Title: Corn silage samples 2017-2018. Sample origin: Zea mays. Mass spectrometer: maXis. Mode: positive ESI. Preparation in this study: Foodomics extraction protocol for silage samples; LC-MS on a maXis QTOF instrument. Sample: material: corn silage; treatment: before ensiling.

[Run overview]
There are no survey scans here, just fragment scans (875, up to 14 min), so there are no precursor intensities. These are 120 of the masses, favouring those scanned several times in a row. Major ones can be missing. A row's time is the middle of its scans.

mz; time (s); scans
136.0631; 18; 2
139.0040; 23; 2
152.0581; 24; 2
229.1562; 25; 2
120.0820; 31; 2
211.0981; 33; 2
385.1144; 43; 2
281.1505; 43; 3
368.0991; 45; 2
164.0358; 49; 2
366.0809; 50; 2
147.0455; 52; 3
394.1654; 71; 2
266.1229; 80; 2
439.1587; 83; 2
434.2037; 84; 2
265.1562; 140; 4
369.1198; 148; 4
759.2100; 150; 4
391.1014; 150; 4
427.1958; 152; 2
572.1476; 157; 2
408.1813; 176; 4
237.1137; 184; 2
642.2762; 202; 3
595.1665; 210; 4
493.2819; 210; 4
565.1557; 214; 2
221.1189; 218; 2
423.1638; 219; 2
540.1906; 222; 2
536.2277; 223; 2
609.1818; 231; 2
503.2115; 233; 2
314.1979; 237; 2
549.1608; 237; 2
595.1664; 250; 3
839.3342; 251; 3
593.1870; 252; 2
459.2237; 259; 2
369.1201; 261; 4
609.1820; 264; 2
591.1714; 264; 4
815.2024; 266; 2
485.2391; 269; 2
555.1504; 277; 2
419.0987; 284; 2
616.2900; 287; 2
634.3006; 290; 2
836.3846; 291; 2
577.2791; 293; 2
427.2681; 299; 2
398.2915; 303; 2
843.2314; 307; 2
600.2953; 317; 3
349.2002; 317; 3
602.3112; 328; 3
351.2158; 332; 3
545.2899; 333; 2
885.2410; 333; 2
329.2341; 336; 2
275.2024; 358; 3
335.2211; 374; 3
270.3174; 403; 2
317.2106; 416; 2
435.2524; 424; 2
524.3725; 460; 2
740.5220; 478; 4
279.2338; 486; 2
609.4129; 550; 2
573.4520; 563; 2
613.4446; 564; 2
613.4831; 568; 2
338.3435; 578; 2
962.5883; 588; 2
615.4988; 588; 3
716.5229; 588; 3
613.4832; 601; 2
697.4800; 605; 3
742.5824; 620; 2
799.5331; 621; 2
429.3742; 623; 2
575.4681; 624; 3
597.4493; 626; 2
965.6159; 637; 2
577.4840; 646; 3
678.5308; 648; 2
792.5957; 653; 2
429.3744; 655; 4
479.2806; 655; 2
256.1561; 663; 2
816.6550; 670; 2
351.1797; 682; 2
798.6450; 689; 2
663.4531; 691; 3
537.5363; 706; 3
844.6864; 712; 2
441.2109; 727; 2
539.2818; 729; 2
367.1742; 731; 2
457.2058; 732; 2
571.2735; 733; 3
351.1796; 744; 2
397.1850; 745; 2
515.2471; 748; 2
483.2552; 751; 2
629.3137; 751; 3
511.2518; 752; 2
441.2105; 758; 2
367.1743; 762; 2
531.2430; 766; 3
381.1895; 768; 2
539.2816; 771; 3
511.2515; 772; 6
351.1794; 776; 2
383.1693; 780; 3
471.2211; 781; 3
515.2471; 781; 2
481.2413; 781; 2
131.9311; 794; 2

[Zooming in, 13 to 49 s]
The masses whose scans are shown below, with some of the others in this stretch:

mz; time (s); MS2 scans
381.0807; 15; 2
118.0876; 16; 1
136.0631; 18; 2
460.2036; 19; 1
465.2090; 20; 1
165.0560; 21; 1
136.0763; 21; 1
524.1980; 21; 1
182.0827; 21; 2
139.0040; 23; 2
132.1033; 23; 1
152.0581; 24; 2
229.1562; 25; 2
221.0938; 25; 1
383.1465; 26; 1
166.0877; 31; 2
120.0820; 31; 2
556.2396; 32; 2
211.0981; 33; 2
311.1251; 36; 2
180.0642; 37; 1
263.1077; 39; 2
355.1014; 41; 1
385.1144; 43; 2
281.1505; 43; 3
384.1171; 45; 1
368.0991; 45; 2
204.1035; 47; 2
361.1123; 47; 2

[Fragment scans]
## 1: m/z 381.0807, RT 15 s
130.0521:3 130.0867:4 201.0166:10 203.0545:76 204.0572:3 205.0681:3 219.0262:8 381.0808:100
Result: Neutral losses: C6H10O5 to 219.0262, C6H12O6 to 201.0166.

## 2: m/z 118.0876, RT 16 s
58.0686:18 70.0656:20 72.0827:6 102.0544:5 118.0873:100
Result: The ion is C5H12NO2+.
Peak assignments:
- m/z 70.0656 C4H8N+
- m/z 72.0827 C4H10N+
- m/z 118.0873 precursor

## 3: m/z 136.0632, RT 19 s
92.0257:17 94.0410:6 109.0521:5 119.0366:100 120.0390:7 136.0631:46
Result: Putatively Adenine (C5H5N5, [M+H]+): Nc1ncnc2[nH]cnc12.
Peak assignments:
- m/z 92.0257 C4H2N3+
- m/z 94.0410 C4H4N3+
- m/z 109.0521 C4H5N4+
- m/z 119.0366 C5H3N4+
- m/z 136.0631 precursor

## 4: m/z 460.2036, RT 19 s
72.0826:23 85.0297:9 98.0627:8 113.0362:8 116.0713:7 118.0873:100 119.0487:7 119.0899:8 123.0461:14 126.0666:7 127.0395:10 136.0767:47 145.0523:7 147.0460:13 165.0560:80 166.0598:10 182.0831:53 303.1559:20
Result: Low-mass fragments fit 118.0873 C5H12NO2+, 116.0713 C5H10NO2+, 85.0297 C4H5O2+, 72.0826 C4H10N+.

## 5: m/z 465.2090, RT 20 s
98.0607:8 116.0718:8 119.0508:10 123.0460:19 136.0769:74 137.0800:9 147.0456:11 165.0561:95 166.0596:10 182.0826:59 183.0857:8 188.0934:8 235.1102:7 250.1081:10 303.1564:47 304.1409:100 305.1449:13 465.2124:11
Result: Neutral losses: C6H10O5 to 303.1564. Low-mass fragments fit 116.0718 C5H10NO2+.

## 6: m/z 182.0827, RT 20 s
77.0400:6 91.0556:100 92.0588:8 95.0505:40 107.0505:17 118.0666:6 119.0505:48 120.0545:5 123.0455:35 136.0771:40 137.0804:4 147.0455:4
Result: C9H11NO3, seen as [M+H]+. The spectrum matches Tyrosine, NC(Cc1ccc(O)cc1)C(=O)O (MSI level 2).
Peak assignments:
- m/z 77.0400 C6H5+ phenyl
- m/z 91.0556 C7H7+ benzyl/tropylium
- m/z 95.0505 C6H7O+ (piece *c1ccc(O)cc1)
- m/z 107.0505 C7H7O+ hydroxybenzyl
- m/z 118.0666 C8H8N+
- m/z 119.0505 C8H7O+
- m/z 123.0455 C7H7O2+
- m/z 136.0771 C8H10NO+ tyrosine immonium
- m/z 147.0455 C9H7O2+

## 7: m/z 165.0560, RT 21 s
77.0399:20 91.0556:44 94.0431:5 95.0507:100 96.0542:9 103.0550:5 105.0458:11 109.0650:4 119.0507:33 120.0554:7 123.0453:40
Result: The ion is C9H9O3+.
Peak assignments:
- m/z 77.0399 C6H5+
- m/z 91.0556 C7H7+
- m/z 95.0507 C6H7O+
- m/z 103.0550 C8H7+
- m/z 109.0650 C7H9O+
- m/z 119.0507 C8H7O+
- m/z 123.0453 C7H7O2+

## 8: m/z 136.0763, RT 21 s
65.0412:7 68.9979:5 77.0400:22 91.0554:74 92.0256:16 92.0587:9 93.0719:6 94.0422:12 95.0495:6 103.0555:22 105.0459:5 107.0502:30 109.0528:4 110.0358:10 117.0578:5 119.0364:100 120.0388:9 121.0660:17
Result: The ion is C8H10NO+. May be an in-source fragment.
Peak assignments:
- m/z 77.0400 C6H5+
- m/z 91.0554 C7H7+
- m/z 93.0719 C7H9+
- m/z 95.0495 C6H7O+
- m/z 107.0502 C7H7O+

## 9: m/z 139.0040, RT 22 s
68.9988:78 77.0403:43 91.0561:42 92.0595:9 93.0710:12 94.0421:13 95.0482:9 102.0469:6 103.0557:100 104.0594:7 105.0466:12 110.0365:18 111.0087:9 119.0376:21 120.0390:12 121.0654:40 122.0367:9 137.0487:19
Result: Best ion formula, uncertain: C6H3O4+. The call may need more than this one scan. Some main peaks are unassigned, so the spectrum may be mixed.

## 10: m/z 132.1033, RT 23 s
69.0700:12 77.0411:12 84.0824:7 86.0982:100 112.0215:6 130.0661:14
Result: Likely formula C6H13NO2 ([M+H]+, ion C6H14NO2+). Class: Carboxylic acids and derivatives.
Peak assignments:
- m/z 69.0700 C5H9+
- m/z 84.0824 C5H10N+
- m/z 86.0982 C5H12N+
Structure candidates for C6H13NO2 [M+H]+, most likely first:
- 30% Leucine, CC(C)CC(N)C(=O)O
- 9% Norleucine, CCCCC(N)C(=O)O
- 4% Isoleucine, CCC(C)C(N)C(=O)O
- 57% none of these

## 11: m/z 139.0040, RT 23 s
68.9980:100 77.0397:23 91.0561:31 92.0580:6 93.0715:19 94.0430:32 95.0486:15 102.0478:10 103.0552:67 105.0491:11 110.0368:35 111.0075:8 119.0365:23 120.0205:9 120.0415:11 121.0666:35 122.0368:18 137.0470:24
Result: No annotation.

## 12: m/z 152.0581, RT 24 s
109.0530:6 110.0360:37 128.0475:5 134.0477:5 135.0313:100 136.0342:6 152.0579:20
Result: guanine, C5H5N5O, [M+H]+, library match (level 2). SMILES c12[nH]cnc1nc(N)nc2O.
Peak assignments:
- m/z 109.0530 C4H5N4+
- m/z 110.0360 C4H4N3O+
- m/z 134.0477 C5H4N5+
- m/z 135.0313 C5H3N4O+
- m/z 152.0579 precursor

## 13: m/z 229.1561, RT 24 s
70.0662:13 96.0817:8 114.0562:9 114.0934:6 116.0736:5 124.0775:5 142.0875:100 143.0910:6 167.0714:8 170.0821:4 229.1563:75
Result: Tentatively Tmap, CC(C(=O)N1CCCC1C(=O)[O-])[N+](C)(C)C (C11H21N2O3, [M]+).
Peak assignments:
- m/z 70.0662 C4H8N+
- m/z 96.0817 C6H10N+
- m/z 114.0562 C5H8NO2+
- m/z 114.0934 C6H12NO+
- m/z 124.0775 C7H10NO+
- m/z 142.0875 C7H12NO2+
- m/z 170.0821 C8H12NO3+
- m/z 229.1563 precursor
Structure candidates, most likely first:
- 67% Tmap, CC(C(=O)N1CCCC1C(=O)[O-])[N+](C)(C)C as [M]+
- 3% C[N+](C)(C)CCC(=O)N1CCCC1C(=O)O as [M]+ (in silico)
- 30% none of these

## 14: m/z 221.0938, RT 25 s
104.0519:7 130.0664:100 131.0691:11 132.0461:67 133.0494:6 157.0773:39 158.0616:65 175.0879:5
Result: The ion is C11H13N2O3+. Class: Indoles and derivatives.
Peak assignments:
- m/z 104.0519 C7H6N+
- m/z 130.0664 C9H8N+
- m/z 132.0461 C8H6NO+
- m/z 157.0773 C10H9N2+
- m/z 158.0616 C10H8NO+
- m/z 175.0879 C10H11N2O+

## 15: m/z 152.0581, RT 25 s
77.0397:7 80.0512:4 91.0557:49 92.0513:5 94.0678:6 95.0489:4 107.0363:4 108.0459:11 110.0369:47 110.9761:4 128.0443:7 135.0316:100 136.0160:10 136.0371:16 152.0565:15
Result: The ion is C5H6N5O+. This scan alone may not settle the call.
Peak assignments:
- m/z 107.0363 C4H3N4+
- m/z 110.0369 C4H4N3O+
- m/z 135.0316 C5H3N4O+
- m/z 152.0565 precursor

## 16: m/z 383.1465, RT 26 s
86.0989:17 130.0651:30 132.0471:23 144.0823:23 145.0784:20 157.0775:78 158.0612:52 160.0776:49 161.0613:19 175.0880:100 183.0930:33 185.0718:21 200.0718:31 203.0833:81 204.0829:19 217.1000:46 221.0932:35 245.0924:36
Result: Likely formula C17H22N2O8 ([M+H]+, ion C17H23N2O8+).
Peak assignments:
- m/z 130.0651 C9H8N+
- m/z 132.0471 C8H6NO+
- m/z 144.0823 C10H10N+
- m/z 145.0784 C9H9N2+
- m/z 157.0775 C10H9N2+
- m/z 158.0612 C10H8NO+
- m/z 160.0776 C10H10NO+
- m/z 161.0613 C10H9O2+
- m/z 175.0880 C10H11N2O+
- m/z 183.0930 C12H11N2+
- m/z 185.0718 C11H9N2O+
- m/z 200.0718 C12H10NO2+
- m/z 203.0833 C11H11N2O2+
- m/z 204.0829 C15H10N+
- m/z 217.1000 C12H13N2O2+
- m/z 221.0932 C11H13N2O3+

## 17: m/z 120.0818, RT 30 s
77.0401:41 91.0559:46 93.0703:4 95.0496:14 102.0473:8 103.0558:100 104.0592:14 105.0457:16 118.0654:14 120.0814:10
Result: The ion is C8H10N+.
Peak assignments:
- m/z 77.0401 C6H5+
- m/z 91.0559 C7H7+
- m/z 93.0703 C7H9+
- m/z 103.0558 C8H7+
- m/z 120.0814 precursor

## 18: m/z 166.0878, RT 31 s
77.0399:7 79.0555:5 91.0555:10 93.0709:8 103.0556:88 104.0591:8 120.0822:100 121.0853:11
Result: [M+H]+ of Phenylalanine (C9H11NO2); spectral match. C(=O)(O)C(N)Cc1ccccc1.
Peak assignments:
- m/z 79.0555 C6H7+ (piece *c1ccccc1)
- m/z 91.0555 C7H7+ benzyl/tropylium
- m/z 93.0709 C7H9+ (piece *Cc1ccccc1)
- m/z 103.0556 C8H7+
- m/z 120.0822 C8H10N+ phenylalanine immonium

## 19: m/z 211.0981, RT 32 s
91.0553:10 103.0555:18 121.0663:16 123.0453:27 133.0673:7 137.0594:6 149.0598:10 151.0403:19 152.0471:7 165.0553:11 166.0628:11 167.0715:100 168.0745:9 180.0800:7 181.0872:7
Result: Likely formula C11H14O4 ([M+H]+, ion C11H15O4+).
Peak assignments:
- m/z 91.0553 C7H7+
- m/z 103.0555 C8H7+
- m/z 121.0663 C8H9O+
- m/z 123.0453 C7H7O2+
- m/z 133.0673 C9H9O+
- m/z 151.0403 C8H7O3+
- m/z 165.0553 C9H9O3+
- m/z 167.0715 C9H11O3+
- m/z 181.0872 C10H13O3+
Structure candidates for C11H14O4 [M+H]+, most likely first:
- 15% 3-(4-hydroxy-3,5-dimethoxyphenyl)propanal, COc1cc(CCC=O)cc(OC)c1O
- 85% none of these

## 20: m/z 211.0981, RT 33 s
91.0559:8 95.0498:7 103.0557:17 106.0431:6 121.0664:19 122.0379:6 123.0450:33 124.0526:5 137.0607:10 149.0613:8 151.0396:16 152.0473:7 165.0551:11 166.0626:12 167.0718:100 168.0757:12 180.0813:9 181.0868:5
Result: The ion is C11H15O4+.
Peak assignments:
- m/z 91.0559 C7H7+
- m/z 95.0498 C6H7O+
- m/z 103.0557 C8H7+
- m/z 121.0664 C8H9O+
- m/z 123.0450 C7H7O2+
- m/z 137.0607 C8H9O2+
- m/z 149.0613 C9H9O2+
- m/z 151.0396 C8H7O3+
- m/z 165.0551 C9H9O3+
- m/z 167.0718 C9H11O3+
- m/z 181.0868 C10H13O3+
Structure candidates for C11H14O4 [M+H]+, most likely first:
- 15% 3-(4-hydroxy-3,5-dimethoxyphenyl)propanal, COc1cc(CCC=O)cc(OC)c1O
- 85% none of these

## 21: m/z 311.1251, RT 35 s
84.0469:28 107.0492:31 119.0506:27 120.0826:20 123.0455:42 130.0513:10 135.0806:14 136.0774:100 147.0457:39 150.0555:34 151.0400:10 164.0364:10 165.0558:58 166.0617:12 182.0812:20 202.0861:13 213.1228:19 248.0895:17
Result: [M+H]+ of C14H18N2O6, probably Glutamyltyrosine, NC(CCC(=O)NC(Cc1ccc(O)cc1)C(=O)O)C(=O)O.
Peak assignments:
- m/z 107.0492 C7H7O+ hydroxybenzyl
- m/z 119.0506 C8H7O+
- m/z 120.0826 C8H10N+ phenylalanine immonium
- m/z 123.0455 C7H7O2+
- m/z 130.0513 C5H8NO3+ (piece *C(=O)CCC(N)C(=O)O)
- m/z 135.0806 C9H11O+
- m/z 136.0774 C8H10NO+ tyrosine immonium
- m/z 147.0457 C9H7O2+
- m/z 150.0555 C8H8NO2+
- m/z 151.0400 C8H7O3+
- m/z 164.0364 C8H6NO3+
- m/z 165.0558 C9H9O3+ (piece *C(Cc1ccc(O)cc1)C(=O)O)
Structure candidates for C14H18N2O6 [M+H]+, most likely first:
- 89% Glutamyltyrosine, NC(CCC(=O)NC(Cc1ccc(O)cc1)C(=O)O)C(=O)O
- 11% none of these

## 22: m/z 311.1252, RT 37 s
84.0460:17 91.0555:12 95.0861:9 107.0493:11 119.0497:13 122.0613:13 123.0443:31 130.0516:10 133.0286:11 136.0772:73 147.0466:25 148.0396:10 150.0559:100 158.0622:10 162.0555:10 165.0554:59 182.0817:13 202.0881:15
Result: Likely formula C14H18N2O6 ([M+H]+, ion C14H19N2O6+). Class: Carboxylic acids and derivatives.
Peak assignments:
- m/z 84.0460 C4H6NO+
- m/z 91.0555 C7H7+
- m/z 95.0861 C7H11+
- m/z 107.0493 C7H7O+
- m/z 119.0497 C8H7O+
- m/z 122.0613 C7H8NO+
- m/z 123.0443 C7H7O2+
- m/z 130.0516 C5H8NO3+
- m/z 133.0286 C8H5O2+
- m/z 136.0772 C8H10NO+
- m/z 147.0466 C9H7O2+
- m/z 148.0396 C8H6NO2+
- m/z 150.0559 C8H8NO2+
- m/z 158.0622 C10H8NO+
- m/z 162.0555 C9H8NO2+
- m/z 165.0554 C9H9O3+
- m/z 182.0817 C9H12NO3+
- m/z 202.0881 C12H12NO2+
Structure candidates for C14H18N2O6 [M+H]+, most likely first:
- 29% NC(=O)CCC(NC(Cc1ccc(O)cc1)C(=O)O)C(=O)O
- 28% Glutamyltyrosine, NC(CCC(=O)NC(Cc1ccc(O)cc1)C(=O)O)C(=O)O
- 43% none of these

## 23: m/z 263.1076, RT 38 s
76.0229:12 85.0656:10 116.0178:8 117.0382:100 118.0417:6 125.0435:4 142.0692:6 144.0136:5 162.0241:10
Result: Likely formula C10H18N2O4S ([M+H]+, ion C10H19N2O4S+). Class: Carboxylic acids and derivatives.
Peak assignments:
- m/z 76.0229 C2H6NS+
- m/z 85.0656 C5H9O+
- m/z 116.0178 C4H6NOS+
- m/z 117.0382 C5H9OS+
- m/z 125.0435 C7H9S+
- m/z 142.0692 C7H12NS+
- m/z 144.0136 C5H6NO2S+
- m/z 162.0241 C5H8NO3S+

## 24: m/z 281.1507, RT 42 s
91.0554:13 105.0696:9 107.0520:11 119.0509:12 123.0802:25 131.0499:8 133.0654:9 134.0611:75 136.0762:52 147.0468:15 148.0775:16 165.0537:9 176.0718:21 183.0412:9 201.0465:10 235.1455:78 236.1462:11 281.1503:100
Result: Likely formula C14H20N2O4 ([M+H]+, ion C14H21N2O4+).
Peak assignments:
- m/z 91.0554 C7H7+
- m/z 105.0696 C8H9+
- m/z 119.0509 C8H7O+
- m/z 131.0499 C9H7O+
- m/z 133.0654 C9H9O+
- m/z 134.0611 C8H8NO+
- m/z 136.0762 C8H10NO+
- m/z 147.0468 C9H7O2+
- m/z 148.0775 C9H10NO+
- m/z 176.0718 C10H10NO2+
- m/z 183.0412 C7H7N2O4+
- m/z 235.1455 C13H19N2O2+
- m/z 281.1503 precursor
Structure candidates for C14H20N2O4 [M+H]+, most likely first:
- 11% CCCNCC(=O)NC(Cc1ccc(O)cc1)C(=O)O
- 8% CC(C)NCC(=O)NC(Cc1ccc(O)cc1)C(=O)O
- 7% 2-(5-aminopentanoylamino)-3-(4-hydroxyphenyl)propanoic acid, NCCCCC(=O)NC(Cc1ccc(O)cc1)C(=O)O
- 74% none of these

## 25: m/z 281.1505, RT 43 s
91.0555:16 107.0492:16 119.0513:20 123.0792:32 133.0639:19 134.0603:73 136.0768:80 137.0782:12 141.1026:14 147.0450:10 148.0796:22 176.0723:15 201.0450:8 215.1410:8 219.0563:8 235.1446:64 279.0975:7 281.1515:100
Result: Likely formula C14H20N2O4 ([M+H]+, ion C14H21N2O4+). Class: Carboxylic acids and derivatives.
Peak assignments:
- m/z 91.0555 C7H7+
- m/z 107.0492 C7H7O+
- m/z 119.0513 C8H7O+
- m/z 134.0603 C8H8NO+
- m/z 136.0768 C8H10NO+
- m/z 141.1026 C7H13N2O+
- m/z 147.0450 C9H7O2+
- m/z 176.0723 C10H10NO2+
- m/z 215.1410 C10H19N2O3+
- m/z 235.1446 C13H19N2O2+
- m/z 281.1515 precursor
Structure candidates for C14H20N2O4 [M+H]+, most likely first:
- 11% CCCNCC(=O)NC(Cc1ccc(O)cc1)C(=O)O
- 8% CC(C)NCC(=O)NC(Cc1ccc(O)cc1)C(=O)O
- 7% 2-(5-aminopentanoylamino)-3-(4-hydroxyphenyl)propanoic acid, NCCCCC(=O)NC(Cc1ccc(O)cc1)C(=O)O
- 74% none of these

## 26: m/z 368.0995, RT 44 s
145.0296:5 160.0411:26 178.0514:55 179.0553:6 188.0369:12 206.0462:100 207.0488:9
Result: Likely formula C16H17NO9 ([M+H]+, ion C16H18NO9+).
Peak assignments:
- m/z 145.0296 C9H5O2+
- m/z 160.0411 C9H6NO2+
- m/z 178.0514 C9H8NO3+
- m/z 188.0369 C10H6NO3+
- m/z 206.0462 C10H8NO4+
Structure candidates for C16H17NO9 [M+H]+, most likely first:
- 16% Xanthurenate-8-O-glucoside, O=C(O)c1cc(O)c2cccc(OC3OC(CO)C(O)C(O)C3O)c2n1
- 84% none of these

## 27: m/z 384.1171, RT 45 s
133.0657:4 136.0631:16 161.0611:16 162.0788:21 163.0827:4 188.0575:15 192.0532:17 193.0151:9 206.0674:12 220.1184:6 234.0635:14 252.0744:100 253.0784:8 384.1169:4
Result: Formula C14H17N5O8, ion [M+H]+. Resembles S-N6-succinyladenosine (O=C(O)CC(Nc1ncnc2c1ncn2C1OC(CO)C(O)C1O)C(=O)O) but not peak for peak; possibly an isomer.
Peak assignments:
- m/z 206.0674 C7H12NO6+
- m/z 384.1169 precursor

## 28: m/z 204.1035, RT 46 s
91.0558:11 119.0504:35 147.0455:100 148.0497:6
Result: The ion is C12H14NO2+.
Peak assignments:
- m/z 91.0558 C7H7+
- m/z 119.0504 C8H7O+
- m/z 147.0455 C9H7O2+

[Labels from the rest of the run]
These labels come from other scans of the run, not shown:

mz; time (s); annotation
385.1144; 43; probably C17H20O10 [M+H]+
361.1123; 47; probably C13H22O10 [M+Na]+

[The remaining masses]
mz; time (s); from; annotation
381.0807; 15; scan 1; not assigned
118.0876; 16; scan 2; C5H12NO2+
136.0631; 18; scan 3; putatively Adenine, C5H5N5 [M+H]+
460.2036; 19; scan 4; not assigned
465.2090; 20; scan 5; not assigned
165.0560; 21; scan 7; C9H9O3+
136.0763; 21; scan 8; C8H10NO+
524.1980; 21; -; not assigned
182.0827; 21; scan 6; putatively Tyrosine, C9H11NO3 [M+H]+
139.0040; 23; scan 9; tentatively C6H3O4+ (the spectrum may be mixed)
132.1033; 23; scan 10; probably C6H13NO2 [M+H]+
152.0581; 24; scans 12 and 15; putatively guanine, C5H5N5O [M+H]+
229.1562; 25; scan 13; tentatively Tmap, C11H21N2O3 [M]+
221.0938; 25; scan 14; C11H13N2O3+
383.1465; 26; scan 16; probably C17H22N2O8 [M+H]+
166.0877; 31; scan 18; putatively Phenylalanine, C9H11NO2 [M+H]+
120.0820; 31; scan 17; C8H10N+
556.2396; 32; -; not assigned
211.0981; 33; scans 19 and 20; probably C11H14O4 [M+H]+
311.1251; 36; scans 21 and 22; likely Glutamyltyrosine, C14H18N2O6 [M+H]+
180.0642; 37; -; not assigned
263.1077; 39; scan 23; probably C10H18N2O4S [M+H]+
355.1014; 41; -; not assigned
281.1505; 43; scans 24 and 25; probably C14H20N2O4 [M+H]+
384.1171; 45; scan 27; tentatively S-N6-succinyladenosine or an isomer, C14H17N5O8 [M+H]+
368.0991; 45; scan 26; probably C16H17NO9 [M+H]+
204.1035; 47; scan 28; C12H14NO2+